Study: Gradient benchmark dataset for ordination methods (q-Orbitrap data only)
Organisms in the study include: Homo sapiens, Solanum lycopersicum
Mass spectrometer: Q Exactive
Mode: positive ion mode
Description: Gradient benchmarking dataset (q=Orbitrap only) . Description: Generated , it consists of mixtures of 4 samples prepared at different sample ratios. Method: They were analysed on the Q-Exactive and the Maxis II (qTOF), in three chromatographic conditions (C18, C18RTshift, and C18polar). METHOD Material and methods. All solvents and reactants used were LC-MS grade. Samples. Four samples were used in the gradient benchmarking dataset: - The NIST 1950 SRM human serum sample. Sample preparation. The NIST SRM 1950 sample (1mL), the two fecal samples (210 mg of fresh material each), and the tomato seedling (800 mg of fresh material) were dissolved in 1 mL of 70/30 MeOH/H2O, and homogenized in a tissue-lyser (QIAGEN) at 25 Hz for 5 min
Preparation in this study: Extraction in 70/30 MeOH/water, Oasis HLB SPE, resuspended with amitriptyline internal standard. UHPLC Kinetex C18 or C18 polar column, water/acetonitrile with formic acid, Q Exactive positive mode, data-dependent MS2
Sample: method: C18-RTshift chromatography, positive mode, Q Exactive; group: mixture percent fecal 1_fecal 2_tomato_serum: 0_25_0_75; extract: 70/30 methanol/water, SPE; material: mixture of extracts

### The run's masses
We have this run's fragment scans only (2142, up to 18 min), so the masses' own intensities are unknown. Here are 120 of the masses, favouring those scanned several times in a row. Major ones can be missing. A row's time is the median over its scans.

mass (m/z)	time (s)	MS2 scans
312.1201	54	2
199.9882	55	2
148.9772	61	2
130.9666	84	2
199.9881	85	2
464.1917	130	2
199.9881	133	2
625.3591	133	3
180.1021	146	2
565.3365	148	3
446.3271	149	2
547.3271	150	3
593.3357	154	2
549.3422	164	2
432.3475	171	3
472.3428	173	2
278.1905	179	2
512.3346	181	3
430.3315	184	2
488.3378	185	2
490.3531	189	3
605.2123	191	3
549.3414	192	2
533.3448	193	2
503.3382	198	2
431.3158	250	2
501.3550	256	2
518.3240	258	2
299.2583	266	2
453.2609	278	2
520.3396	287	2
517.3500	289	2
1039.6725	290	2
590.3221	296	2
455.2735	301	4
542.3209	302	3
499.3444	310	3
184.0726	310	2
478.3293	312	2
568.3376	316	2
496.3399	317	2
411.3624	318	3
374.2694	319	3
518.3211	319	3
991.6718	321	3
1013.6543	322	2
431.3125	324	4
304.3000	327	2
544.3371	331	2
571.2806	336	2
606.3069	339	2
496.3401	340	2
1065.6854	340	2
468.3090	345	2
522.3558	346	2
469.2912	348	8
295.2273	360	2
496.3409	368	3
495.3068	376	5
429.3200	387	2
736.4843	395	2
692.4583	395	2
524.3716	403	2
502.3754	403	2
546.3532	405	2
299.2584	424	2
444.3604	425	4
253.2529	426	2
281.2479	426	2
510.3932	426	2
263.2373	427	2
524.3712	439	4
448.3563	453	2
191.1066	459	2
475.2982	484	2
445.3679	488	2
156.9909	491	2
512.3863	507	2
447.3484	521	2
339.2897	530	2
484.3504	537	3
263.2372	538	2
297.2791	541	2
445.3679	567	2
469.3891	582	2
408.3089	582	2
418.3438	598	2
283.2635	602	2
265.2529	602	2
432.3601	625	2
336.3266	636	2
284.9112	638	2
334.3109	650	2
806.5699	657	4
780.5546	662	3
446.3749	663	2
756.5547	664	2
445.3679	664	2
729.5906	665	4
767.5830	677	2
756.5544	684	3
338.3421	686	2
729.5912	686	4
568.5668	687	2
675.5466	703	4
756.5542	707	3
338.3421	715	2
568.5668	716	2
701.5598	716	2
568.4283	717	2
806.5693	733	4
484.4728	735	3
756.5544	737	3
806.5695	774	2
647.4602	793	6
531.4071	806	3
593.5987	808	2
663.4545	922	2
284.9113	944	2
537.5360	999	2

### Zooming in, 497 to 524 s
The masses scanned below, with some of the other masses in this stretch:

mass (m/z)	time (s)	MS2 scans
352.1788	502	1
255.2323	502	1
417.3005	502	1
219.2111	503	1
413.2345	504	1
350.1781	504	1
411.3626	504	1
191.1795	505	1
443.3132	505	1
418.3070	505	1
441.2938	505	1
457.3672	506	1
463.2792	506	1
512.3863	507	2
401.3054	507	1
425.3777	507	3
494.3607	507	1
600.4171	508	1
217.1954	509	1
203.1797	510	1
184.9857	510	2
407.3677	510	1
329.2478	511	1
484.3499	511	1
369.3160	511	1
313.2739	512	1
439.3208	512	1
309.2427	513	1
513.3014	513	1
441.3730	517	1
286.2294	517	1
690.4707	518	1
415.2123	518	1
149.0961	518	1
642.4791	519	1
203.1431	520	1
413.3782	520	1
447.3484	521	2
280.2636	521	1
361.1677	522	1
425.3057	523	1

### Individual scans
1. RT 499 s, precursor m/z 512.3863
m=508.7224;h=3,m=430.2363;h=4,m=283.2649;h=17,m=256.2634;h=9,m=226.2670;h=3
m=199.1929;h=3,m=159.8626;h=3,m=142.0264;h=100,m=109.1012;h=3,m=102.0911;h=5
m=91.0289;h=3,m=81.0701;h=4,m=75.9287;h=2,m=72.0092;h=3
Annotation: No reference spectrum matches. Ranked ion formulas (unconfirmed): C29H55NO4P+ 0.17. Fragments with one fitting formula: 102.0911 C5H12NO+.

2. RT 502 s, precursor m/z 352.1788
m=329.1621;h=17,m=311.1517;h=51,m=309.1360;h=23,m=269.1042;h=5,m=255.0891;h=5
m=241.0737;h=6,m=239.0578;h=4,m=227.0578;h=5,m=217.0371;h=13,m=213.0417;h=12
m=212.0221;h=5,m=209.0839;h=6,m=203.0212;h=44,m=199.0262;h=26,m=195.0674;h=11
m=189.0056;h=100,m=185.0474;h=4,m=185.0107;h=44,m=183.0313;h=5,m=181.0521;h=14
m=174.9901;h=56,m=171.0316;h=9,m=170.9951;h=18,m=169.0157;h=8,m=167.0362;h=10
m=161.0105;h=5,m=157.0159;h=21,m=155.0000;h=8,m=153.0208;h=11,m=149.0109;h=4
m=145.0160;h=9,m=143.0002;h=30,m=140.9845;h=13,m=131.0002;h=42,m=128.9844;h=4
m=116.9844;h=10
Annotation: Likely metal adduct ion. Estimated probability 0.76.

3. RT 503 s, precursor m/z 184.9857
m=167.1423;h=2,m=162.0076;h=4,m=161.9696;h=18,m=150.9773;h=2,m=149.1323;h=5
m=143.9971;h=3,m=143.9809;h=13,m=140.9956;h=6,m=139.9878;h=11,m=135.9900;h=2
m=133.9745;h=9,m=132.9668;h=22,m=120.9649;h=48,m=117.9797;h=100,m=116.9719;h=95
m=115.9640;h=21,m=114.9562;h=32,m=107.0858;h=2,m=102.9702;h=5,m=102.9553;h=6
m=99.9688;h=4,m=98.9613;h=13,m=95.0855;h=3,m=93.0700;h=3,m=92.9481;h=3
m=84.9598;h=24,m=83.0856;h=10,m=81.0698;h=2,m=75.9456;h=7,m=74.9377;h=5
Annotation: Likely inorganic or metal-containing ion. Estimated probability 0.80.

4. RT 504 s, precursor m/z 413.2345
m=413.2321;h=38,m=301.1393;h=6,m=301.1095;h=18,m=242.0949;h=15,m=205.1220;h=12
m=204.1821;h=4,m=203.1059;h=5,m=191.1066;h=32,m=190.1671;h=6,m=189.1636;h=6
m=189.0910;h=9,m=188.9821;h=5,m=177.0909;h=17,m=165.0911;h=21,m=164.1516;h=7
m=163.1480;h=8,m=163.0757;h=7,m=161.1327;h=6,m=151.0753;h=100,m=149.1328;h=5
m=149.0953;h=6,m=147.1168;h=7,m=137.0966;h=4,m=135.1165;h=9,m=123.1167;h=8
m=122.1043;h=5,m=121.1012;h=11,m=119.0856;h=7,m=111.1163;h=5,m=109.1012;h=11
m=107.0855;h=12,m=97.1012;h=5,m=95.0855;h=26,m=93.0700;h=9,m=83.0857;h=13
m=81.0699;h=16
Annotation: Best ion formula, uncertain: C20H38NaO5S+. A better scan would help confirm this. Estimated probability 0.68.
Peaks: 81.0699 = C6H9+; 83.0857 = C6H11+; 93.0700 = C7H9+; 95.0855 = C7H11+; 97.1012 = C7H13+; 107.0855 = C8H11+; 109.1012 = C8H13+; 111.1163 = C8H15+; 119.0856 = C9H11+; 121.1012 = C9H13+; 123.1167 = C9H15+; 135.1165 = C10H15+; 137.0966 = C9H13O+; 147.1168 = C11H15+; 149.0953 = C10H13O+; 149.1328 = C11H17+; 151.0753 = C9H11O2+; 161.1327 = C12H17+; 163.0757 = C10H11O2+; 163.1480 = C12H19+; 165.0911 = C10H13O2+; 177.0909 = C11H13O2+; 188.9821 = C4H6NaO5S+; 189.0910 = C12H13O2+; 189.1636 = C14H21+; 191.1066 = C12H15O2+; 203.1059 = C13H15O2+; 205.1220 = C13H17O2+; 413.2321 = C20H38NaO5S+ (precursor)

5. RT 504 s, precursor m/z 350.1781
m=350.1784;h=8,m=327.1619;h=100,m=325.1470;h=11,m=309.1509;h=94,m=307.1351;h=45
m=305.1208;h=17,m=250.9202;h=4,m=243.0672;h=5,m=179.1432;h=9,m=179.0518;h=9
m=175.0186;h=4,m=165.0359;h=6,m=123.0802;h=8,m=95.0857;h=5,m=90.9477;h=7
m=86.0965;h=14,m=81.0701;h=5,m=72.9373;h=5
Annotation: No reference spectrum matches. No confident formula. Mass differences fit C2H7N to 305.1208. Fragments with one fitting formula: 123.0802 C8H11O+, 86.0965 C5H12N+.

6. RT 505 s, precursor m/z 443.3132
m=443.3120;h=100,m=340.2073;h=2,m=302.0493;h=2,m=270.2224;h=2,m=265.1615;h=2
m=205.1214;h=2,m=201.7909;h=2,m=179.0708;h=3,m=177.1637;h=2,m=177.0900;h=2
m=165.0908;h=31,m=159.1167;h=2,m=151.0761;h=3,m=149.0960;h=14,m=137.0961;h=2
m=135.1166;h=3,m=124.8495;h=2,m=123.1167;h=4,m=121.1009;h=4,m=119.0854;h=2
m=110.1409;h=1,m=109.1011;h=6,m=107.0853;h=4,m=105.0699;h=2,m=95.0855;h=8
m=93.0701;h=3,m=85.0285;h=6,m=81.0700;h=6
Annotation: Best ion formula, uncertain: C26H44NaO4+. Estimated probability 0.71.
Candidates for C26H44O4 [M+Na]+, with the chance of each: Obeticholic acid, CCC1C(O)C2C3CCC(C(C)CCC(=O)O)C3(C)CCC2C2(C)CCC(O)CC12 11%; CC(CCC(=O)O)C1CCC2C3CCC4CC(OCCO)CCC4(C)C3CCC12C 4%; other 85%
Peaks: 81.0700 = C6H9+; 85.0285 = C4H5O2+; 93.0701 = C7H9+; 95.0855 = C7H11+; 105.0699 = C8H9+; 107.0853 = C8H11+; 109.1011 = C8H13+; 119.0854 = C9H11+; 121.1009 = C9H13+; 123.1167 = C9H15+; 135.1166 = C10H15+; 137.0961 = C9H13O+; 149.0960 = C10H13O+; 151.0761 = C9H11O2+; 159.1167 = C12H15+; 165.0908 = C10H13O2+; 177.1637 = C13H21+; 179.0708 = C10H11O3+; 443.3120 = C26H44NaO4+ (precursor)

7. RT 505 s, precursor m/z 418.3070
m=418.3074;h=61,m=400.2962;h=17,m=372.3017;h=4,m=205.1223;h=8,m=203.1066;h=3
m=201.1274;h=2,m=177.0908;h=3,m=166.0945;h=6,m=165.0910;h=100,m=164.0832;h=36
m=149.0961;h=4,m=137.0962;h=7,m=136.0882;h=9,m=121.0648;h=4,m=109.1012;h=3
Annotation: Ion C24H40N3O3+; neutral C24H39N3O3, RDBE 7; structure open.
Peaks: 121.0648 = C8H9O+; 137.0962 = C9H13O+; 164.0832 = C10H12O2+•; 165.0910 = C10H13O2+; 205.1223 = C13H17O2+; 372.3017 = C23H38N3O+ (CH2O2 lost); 400.2962 = C24H38N3O2+ (H2O lost); 418.3074 = C24H40N3O3+ (precursor)

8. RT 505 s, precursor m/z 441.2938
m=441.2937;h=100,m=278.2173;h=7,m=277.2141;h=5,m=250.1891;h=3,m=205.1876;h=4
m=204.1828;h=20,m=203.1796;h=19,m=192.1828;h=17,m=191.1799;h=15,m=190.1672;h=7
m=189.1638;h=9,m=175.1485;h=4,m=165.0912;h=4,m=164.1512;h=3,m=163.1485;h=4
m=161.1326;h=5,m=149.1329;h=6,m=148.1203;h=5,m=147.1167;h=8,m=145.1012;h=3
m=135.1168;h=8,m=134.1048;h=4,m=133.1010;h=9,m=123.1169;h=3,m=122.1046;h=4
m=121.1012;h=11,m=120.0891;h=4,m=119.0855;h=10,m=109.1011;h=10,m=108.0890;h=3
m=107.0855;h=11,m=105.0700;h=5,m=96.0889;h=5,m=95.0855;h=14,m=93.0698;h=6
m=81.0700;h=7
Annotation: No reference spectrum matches. No confident formula. Fragments with one fitting formula: 163.1485 C12H19+, 161.1326 C12H17+, 149.1329 C11H17+, 147.1167 C11H15+, 145.1012 C11H13+, 135.1168 C10H15+, 133.1010 C10H13+, 123.1169 C9H15+, 121.1012 C9H13+, 119.0855 C9H11+, 109.1011 C8H13+, 107.0855 C8H11+, 105.0700 C8H9+, 95.0855 C7H11+, 93.0698 C7H9+, 81.0700 C6H9+.

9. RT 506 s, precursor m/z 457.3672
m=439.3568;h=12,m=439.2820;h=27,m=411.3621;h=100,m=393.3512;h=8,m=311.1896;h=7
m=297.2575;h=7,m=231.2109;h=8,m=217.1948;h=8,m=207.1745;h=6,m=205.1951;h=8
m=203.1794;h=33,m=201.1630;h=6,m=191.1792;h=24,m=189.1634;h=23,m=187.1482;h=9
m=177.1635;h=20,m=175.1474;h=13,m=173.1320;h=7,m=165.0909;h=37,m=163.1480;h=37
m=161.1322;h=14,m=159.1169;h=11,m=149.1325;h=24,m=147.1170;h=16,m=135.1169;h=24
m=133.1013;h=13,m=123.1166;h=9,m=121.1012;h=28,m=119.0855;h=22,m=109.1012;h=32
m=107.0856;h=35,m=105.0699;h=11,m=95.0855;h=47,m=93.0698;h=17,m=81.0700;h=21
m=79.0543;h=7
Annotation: Likely formula C30H48O3 ([M+H]+, ion C30H49O3+). Estimated probability 0.95. Likely class: Prenol lipids.
Peaks: 79.0543 = C6H7+; 81.0700 = C6H9+; 93.0698 = C7H9+; 95.0855 = C7H11+; 105.0699 = C8H9+; 107.0856 = C8H11+; 109.1012 = C8H13+; 119.0855 = C9H11+; 121.1012 = C9H13+; 123.1166 = C9H15+; 133.1013 = C10H13+; 135.1169 = C10H15+; 147.1170 = C11H15+; 149.1325 = C11H17+; 159.1169 = C12H15+; 161.1322 = C12H17+; 163.1480 = C12H19+; 165.0909 = C10H13O2+; 173.1320 = C13H17+; 175.1474 = C13H19+; 177.1635 = C13H21+; 187.1482 = C14H19+; 189.1634 = C14H21+; 191.1792 = C14H23+; 201.1630 = C15H21+; 203.1794 = C15H23+; 205.1951 = C15H25+; 207.1745 = C14H23O+; 217.1948 = C16H25+; 231.2109 = C17H27+; 297.2575 = C22H33+ (C8H16O3 lost); 393.3512 = C29H45+ (CH2O2 + H2O lost); 411.3621 = C29H47O+ (CH2O2 lost); 439.3568 = C30H47O2+ (H2O lost)

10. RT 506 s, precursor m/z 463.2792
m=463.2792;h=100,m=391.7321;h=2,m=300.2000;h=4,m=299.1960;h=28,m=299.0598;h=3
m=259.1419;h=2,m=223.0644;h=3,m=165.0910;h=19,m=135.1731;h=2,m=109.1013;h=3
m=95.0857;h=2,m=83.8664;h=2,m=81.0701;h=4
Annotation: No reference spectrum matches. No confident formula. Fragments with one fitting formula: 109.1013 C8H13+, 95.0857 C7H11+, 81.0701 C6H9+.

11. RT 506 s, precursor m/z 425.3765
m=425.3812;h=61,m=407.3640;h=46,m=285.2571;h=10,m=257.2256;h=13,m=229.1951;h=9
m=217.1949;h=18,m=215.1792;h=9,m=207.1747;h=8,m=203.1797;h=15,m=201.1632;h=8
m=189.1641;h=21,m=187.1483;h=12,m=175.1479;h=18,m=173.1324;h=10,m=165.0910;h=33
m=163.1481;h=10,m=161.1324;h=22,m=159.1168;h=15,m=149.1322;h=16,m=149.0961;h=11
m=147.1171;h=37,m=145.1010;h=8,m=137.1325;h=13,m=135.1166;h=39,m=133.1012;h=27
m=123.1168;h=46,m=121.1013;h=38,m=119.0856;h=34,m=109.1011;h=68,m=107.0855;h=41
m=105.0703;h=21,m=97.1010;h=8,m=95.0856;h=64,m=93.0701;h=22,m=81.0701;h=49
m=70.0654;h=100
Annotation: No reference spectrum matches. No confident formula. Fragments with one fitting formula: 173.1324 C13H17+, 163.1481 C12H19+, 161.1324 C12H17+, 159.1168 C12H15+, 149.1322 C11H17+, 149.0961 C10H13O+, 147.1171 C11H15+, 145.1010 C11H13+, 137.1325 C10H17+, 135.1166 C10H15+, 133.1012 C10H13+, 123.1168 C9H15+, 121.1013 C9H13+, 119.0856 C9H11+, 109.1011 C8H13+, 107.0855 C8H11+, 105.0703 C8H9+, 97.1010 C7H13+, 95.0856 C7H11+, 93.0701 C7H9+, 81.0701 C6H9+, 70.0654 C4H8N+. Possible markers: 70.0654 (proline immonium).

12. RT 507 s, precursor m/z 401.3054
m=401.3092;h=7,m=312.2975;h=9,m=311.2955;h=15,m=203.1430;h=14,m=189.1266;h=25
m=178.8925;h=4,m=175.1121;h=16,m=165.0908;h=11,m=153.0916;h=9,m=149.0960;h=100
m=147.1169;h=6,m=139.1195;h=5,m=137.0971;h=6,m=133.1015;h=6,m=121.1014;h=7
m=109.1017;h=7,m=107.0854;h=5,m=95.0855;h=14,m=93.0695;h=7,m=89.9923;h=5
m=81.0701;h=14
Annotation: Likely formula C26H40O3 ([M+H]+, ion C26H41O3+). Estimated probability 0.72.
Peaks: 81.0701 = C6H9+; 93.0695 = C7H9+; 95.0855 = C7H11+; 107.0854 = C8H11+; 109.1017 = C8H13+; 121.1014 = C9H13+; 133.1015 = C10H13+; 137.0971 = C9H13O+; 147.1169 = C11H15+; 149.0960 = C10H13O+; 153.0916 = C9H13O2+; 165.0908 = C10H13O2+; 175.1121 = C12H15O+; 189.1266 = C13H17O+; 203.1430 = C14H19O+ (C12H22O2 lost); 401.3092 = C26H41O3+ (precursor)

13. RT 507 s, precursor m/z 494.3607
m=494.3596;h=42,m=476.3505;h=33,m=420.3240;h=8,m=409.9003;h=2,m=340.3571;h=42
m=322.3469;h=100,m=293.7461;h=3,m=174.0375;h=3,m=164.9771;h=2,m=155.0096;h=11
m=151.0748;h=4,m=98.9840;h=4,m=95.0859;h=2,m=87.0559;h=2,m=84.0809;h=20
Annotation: LPE O-20:1, C25H52NO6P, [M+H]+ (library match). The chain is known only by its carbons and double bonds. Belongs to ether lysophosphatidylethanolamine.
Peaks: 84.0809 = C5H10N+; 151.0748 = C9H11O2+; 155.0096 = C3H8O5P+; 322.3469 = C22H44N+ (C3H9O6P lost); 340.3571 = C22H46NO+ (C3H7O5P lost); 494.3596 = C25H53NO6P+ (precursor)

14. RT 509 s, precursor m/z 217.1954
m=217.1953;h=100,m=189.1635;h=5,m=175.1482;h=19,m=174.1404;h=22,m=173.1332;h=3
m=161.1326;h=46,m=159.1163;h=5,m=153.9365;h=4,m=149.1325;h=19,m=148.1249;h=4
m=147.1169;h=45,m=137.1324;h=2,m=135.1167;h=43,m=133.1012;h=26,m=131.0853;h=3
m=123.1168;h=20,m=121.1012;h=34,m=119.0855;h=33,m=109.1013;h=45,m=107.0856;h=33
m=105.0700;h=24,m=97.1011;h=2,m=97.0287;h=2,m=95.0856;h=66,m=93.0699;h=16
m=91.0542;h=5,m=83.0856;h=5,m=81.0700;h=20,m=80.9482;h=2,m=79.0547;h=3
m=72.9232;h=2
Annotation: Ion formula C16H25+; adduct and structure open. Estimated probability 1.00.
Peaks: 81.0700 = C6H9+ (C10H16 lost); 83.0856 = C6H11+ (C10H14 lost); 91.0542 = C7H7+ (C9H18 lost); 93.0699 = C7H9+ (C9H16 lost); 95.0856 = C7H11+ (C9H14 lost); 105.0700 = C8H9+ (C8H16 lost); 107.0856 = C8H11+ (C8H14 lost); 109.1013 = C8H13+ (C8H12 lost); 119.0855 = C9H11+ (C7H14 lost); 121.1012 = C9H13+ (C7H12 lost); 123.1168 = C9H15+ (C7H10 lost); 131.0853 = C10H11+ (C6H14 lost); 133.1012 = C10H13+ (C6H12 lost); 135.1167 = C10H15+ (C6H10 lost); 147.1169 = C11H15+ (C5H10 lost); 149.1325 = C11H17+ (C5H8 lost); 159.1163 = C12H15+ (C4H10 lost); 161.1326 = C12H17+ (C4H8 lost); 173.1332 = C13H17+ (C3H8 lost); 174.1404 = C13H18+•; 175.1482 = C13H19+ (C3H6 lost); 189.1635 = C14H21+ (C2H4 lost); 217.1953 = C16H25+ (precursor)

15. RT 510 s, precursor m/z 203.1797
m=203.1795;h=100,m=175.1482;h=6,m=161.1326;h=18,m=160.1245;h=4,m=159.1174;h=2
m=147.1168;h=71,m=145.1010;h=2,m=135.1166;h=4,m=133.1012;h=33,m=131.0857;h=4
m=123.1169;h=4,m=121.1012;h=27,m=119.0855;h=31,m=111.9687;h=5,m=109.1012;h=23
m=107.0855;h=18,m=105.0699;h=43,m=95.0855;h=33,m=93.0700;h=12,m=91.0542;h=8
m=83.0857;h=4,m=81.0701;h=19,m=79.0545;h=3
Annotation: Ion formula C15H23+; adduct and structure open. Estimated probability 1.00.
Peaks: 79.0545 = C6H7+ (C9H16 lost); 81.0701 = C6H9+ (C9H14 lost); 83.0857 = C6H11+ (C9H12 lost); 91.0542 = C7H7+ (C8H16 lost); 93.0700 = C7H9+ (C8H14 lost); 95.0855 = C7H11+ (C8H12 lost); 105.0699 = C8H9+ (C7H14 lost); 107.0855 = C8H11+ (C7H12 lost); 109.1012 = C8H13+ (C7H10 lost); 119.0855 = C9H11+ (C6H12 lost); 121.1012 = C9H13+ (C6H10 lost); 123.1169 = C9H15+ (C6H8 lost); 131.0857 = C10H11+ (C5H12 lost); 133.1012 = C10H13+ (C5H10 lost); 135.1166 = C10H15+ (C5H8 lost); 147.1168 = C11H15+ (C4H8 lost); 161.1326 = C12H17+ (C3H6 lost); 175.1482 = C13H19+ (C2H4 lost); 203.1795 = C15H23+ (precursor)

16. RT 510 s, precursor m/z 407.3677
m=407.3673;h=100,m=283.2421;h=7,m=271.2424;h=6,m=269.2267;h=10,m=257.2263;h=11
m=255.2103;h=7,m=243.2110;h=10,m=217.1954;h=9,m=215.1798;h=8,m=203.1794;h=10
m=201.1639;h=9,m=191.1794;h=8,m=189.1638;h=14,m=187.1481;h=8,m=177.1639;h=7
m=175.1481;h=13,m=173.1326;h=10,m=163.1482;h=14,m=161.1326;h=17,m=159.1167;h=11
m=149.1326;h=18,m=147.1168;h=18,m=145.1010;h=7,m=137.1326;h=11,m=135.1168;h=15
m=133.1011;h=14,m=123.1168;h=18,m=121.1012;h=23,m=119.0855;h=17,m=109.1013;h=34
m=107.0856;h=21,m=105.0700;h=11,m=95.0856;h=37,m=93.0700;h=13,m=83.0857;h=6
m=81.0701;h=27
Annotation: Ion formula C30H47+; adduct and structure open. Estimated probability 0.97.
Peaks: 81.0701 = C6H9+; 83.0857 = C6H11+; 93.0700 = C7H9+; 95.0856 = C7H11+; 105.0700 = C8H9+; 107.0856 = C8H11+; 109.1013 = C8H13+; 119.0855 = C9H11+; 121.1012 = C9H13+; 123.1168 = C9H15+; 133.1011 = C10H13+; 135.1168 = C10H15+; 137.1326 = C10H17+; 145.1010 = C11H13+; 147.1168 = C11H15+; 149.1326 = C11H17+; 159.1167 = C12H15+; 161.1326 = C12H17+; 163.1482 = C12H19+; 173.1326 = C13H17+; 175.1481 = C13H19+; 177.1639 = C13H21+; 187.1481 = C14H19+; 189.1638 = C14H21+; 191.1794 = C14H23+; 201.1639 = C15H21+; 203.1794 = C15H23+; 215.1798 = C16H23+ (C14H24 lost); 217.1954 = C16H25+ (C14H22 lost); 243.2110 = C18H27+ (C12H20 lost); 255.2103 = C19H27+ (C11H20 lost); 257.2263 = C19H29+ (C11H18 lost); 269.2267 = C20H29+ (C10H18 lost); 271.2424 = C20H31+ (C10H16 lost); 283.2421 = C21H31+ (C9H16 lost); 407.3673 = C30H47+ (precursor)

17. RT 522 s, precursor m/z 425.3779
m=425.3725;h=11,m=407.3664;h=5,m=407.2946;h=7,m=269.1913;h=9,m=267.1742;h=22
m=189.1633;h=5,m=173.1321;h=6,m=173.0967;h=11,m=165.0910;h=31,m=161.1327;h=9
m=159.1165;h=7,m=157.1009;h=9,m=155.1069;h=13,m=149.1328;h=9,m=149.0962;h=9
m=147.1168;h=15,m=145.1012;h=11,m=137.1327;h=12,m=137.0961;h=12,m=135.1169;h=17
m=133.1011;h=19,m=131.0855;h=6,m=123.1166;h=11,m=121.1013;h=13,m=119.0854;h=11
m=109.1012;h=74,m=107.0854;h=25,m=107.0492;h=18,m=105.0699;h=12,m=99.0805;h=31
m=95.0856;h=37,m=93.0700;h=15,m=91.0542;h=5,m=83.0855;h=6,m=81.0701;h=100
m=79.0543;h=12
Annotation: Ion formula C30H49O+; adduct and structure open. Estimated probability 0.99.
Peaks: 79.0543 = C6H7+; 81.0701 = C6H9+; 83.0855 = C6H11+; 91.0542 = C7H7+; 93.0700 = C7H9+; 95.0856 = C7H11+; 99.0805 = C6H11O+; 105.0699 = C8H9+; 107.0492 = C7H7O+; 107.0854 = C8H11+; 109.1012 = C8H13+; 119.0854 = C9H11+; 121.1013 = C9H13+; 123.1166 = C9H15+; 131.0855 = C10H11+; 133.1011 = C10H13+; 135.1169 = C10H15+; 137.0961 = C9H13O+; 137.1327 = C10H17+; 145.1012 = C11H13+; 147.1168 = C11H15+; 149.0962 = C10H13O+; 149.1328 = C11H17+; 157.1009 = C12H13+; 159.1165 = C12H15+; 161.1327 = C12H17+; 173.0967 = C12H13O+; 173.1321 = C13H17+; 189.1633 = C14H21+; 407.3664 = C30H47+ (H2O lost)

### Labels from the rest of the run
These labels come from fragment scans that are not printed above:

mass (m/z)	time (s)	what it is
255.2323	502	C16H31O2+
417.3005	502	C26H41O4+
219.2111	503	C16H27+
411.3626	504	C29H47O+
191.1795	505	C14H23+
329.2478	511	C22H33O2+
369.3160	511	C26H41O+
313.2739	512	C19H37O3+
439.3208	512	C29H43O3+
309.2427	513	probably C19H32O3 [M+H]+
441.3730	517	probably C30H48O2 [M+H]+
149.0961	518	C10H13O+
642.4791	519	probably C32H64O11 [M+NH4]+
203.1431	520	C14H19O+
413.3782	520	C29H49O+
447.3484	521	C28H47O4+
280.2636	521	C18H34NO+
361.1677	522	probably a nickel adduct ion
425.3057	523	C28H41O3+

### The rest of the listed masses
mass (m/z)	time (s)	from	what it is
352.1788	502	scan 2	probably a metal adduct ion
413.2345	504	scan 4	tentatively C20H38NaO5S+
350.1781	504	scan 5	not assigned
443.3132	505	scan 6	tentatively C26H44NaO4+
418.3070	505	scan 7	C24H40N3O3+
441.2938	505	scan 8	not assigned
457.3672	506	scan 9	probably C30H48O3 [M+H]+
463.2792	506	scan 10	not assigned
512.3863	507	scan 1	not assigned
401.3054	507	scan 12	probably C26H40O3 [M+H]+
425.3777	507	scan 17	C30H49O+
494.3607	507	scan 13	putatively LPE O-20:1, C25H52NO6P [M+H]+
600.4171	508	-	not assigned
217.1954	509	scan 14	C16H25+
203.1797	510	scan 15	C15H23+
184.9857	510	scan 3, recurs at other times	probably an inorganic or metal-containing ion (perhaps background, or a peak's tail)
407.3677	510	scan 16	C30H47+
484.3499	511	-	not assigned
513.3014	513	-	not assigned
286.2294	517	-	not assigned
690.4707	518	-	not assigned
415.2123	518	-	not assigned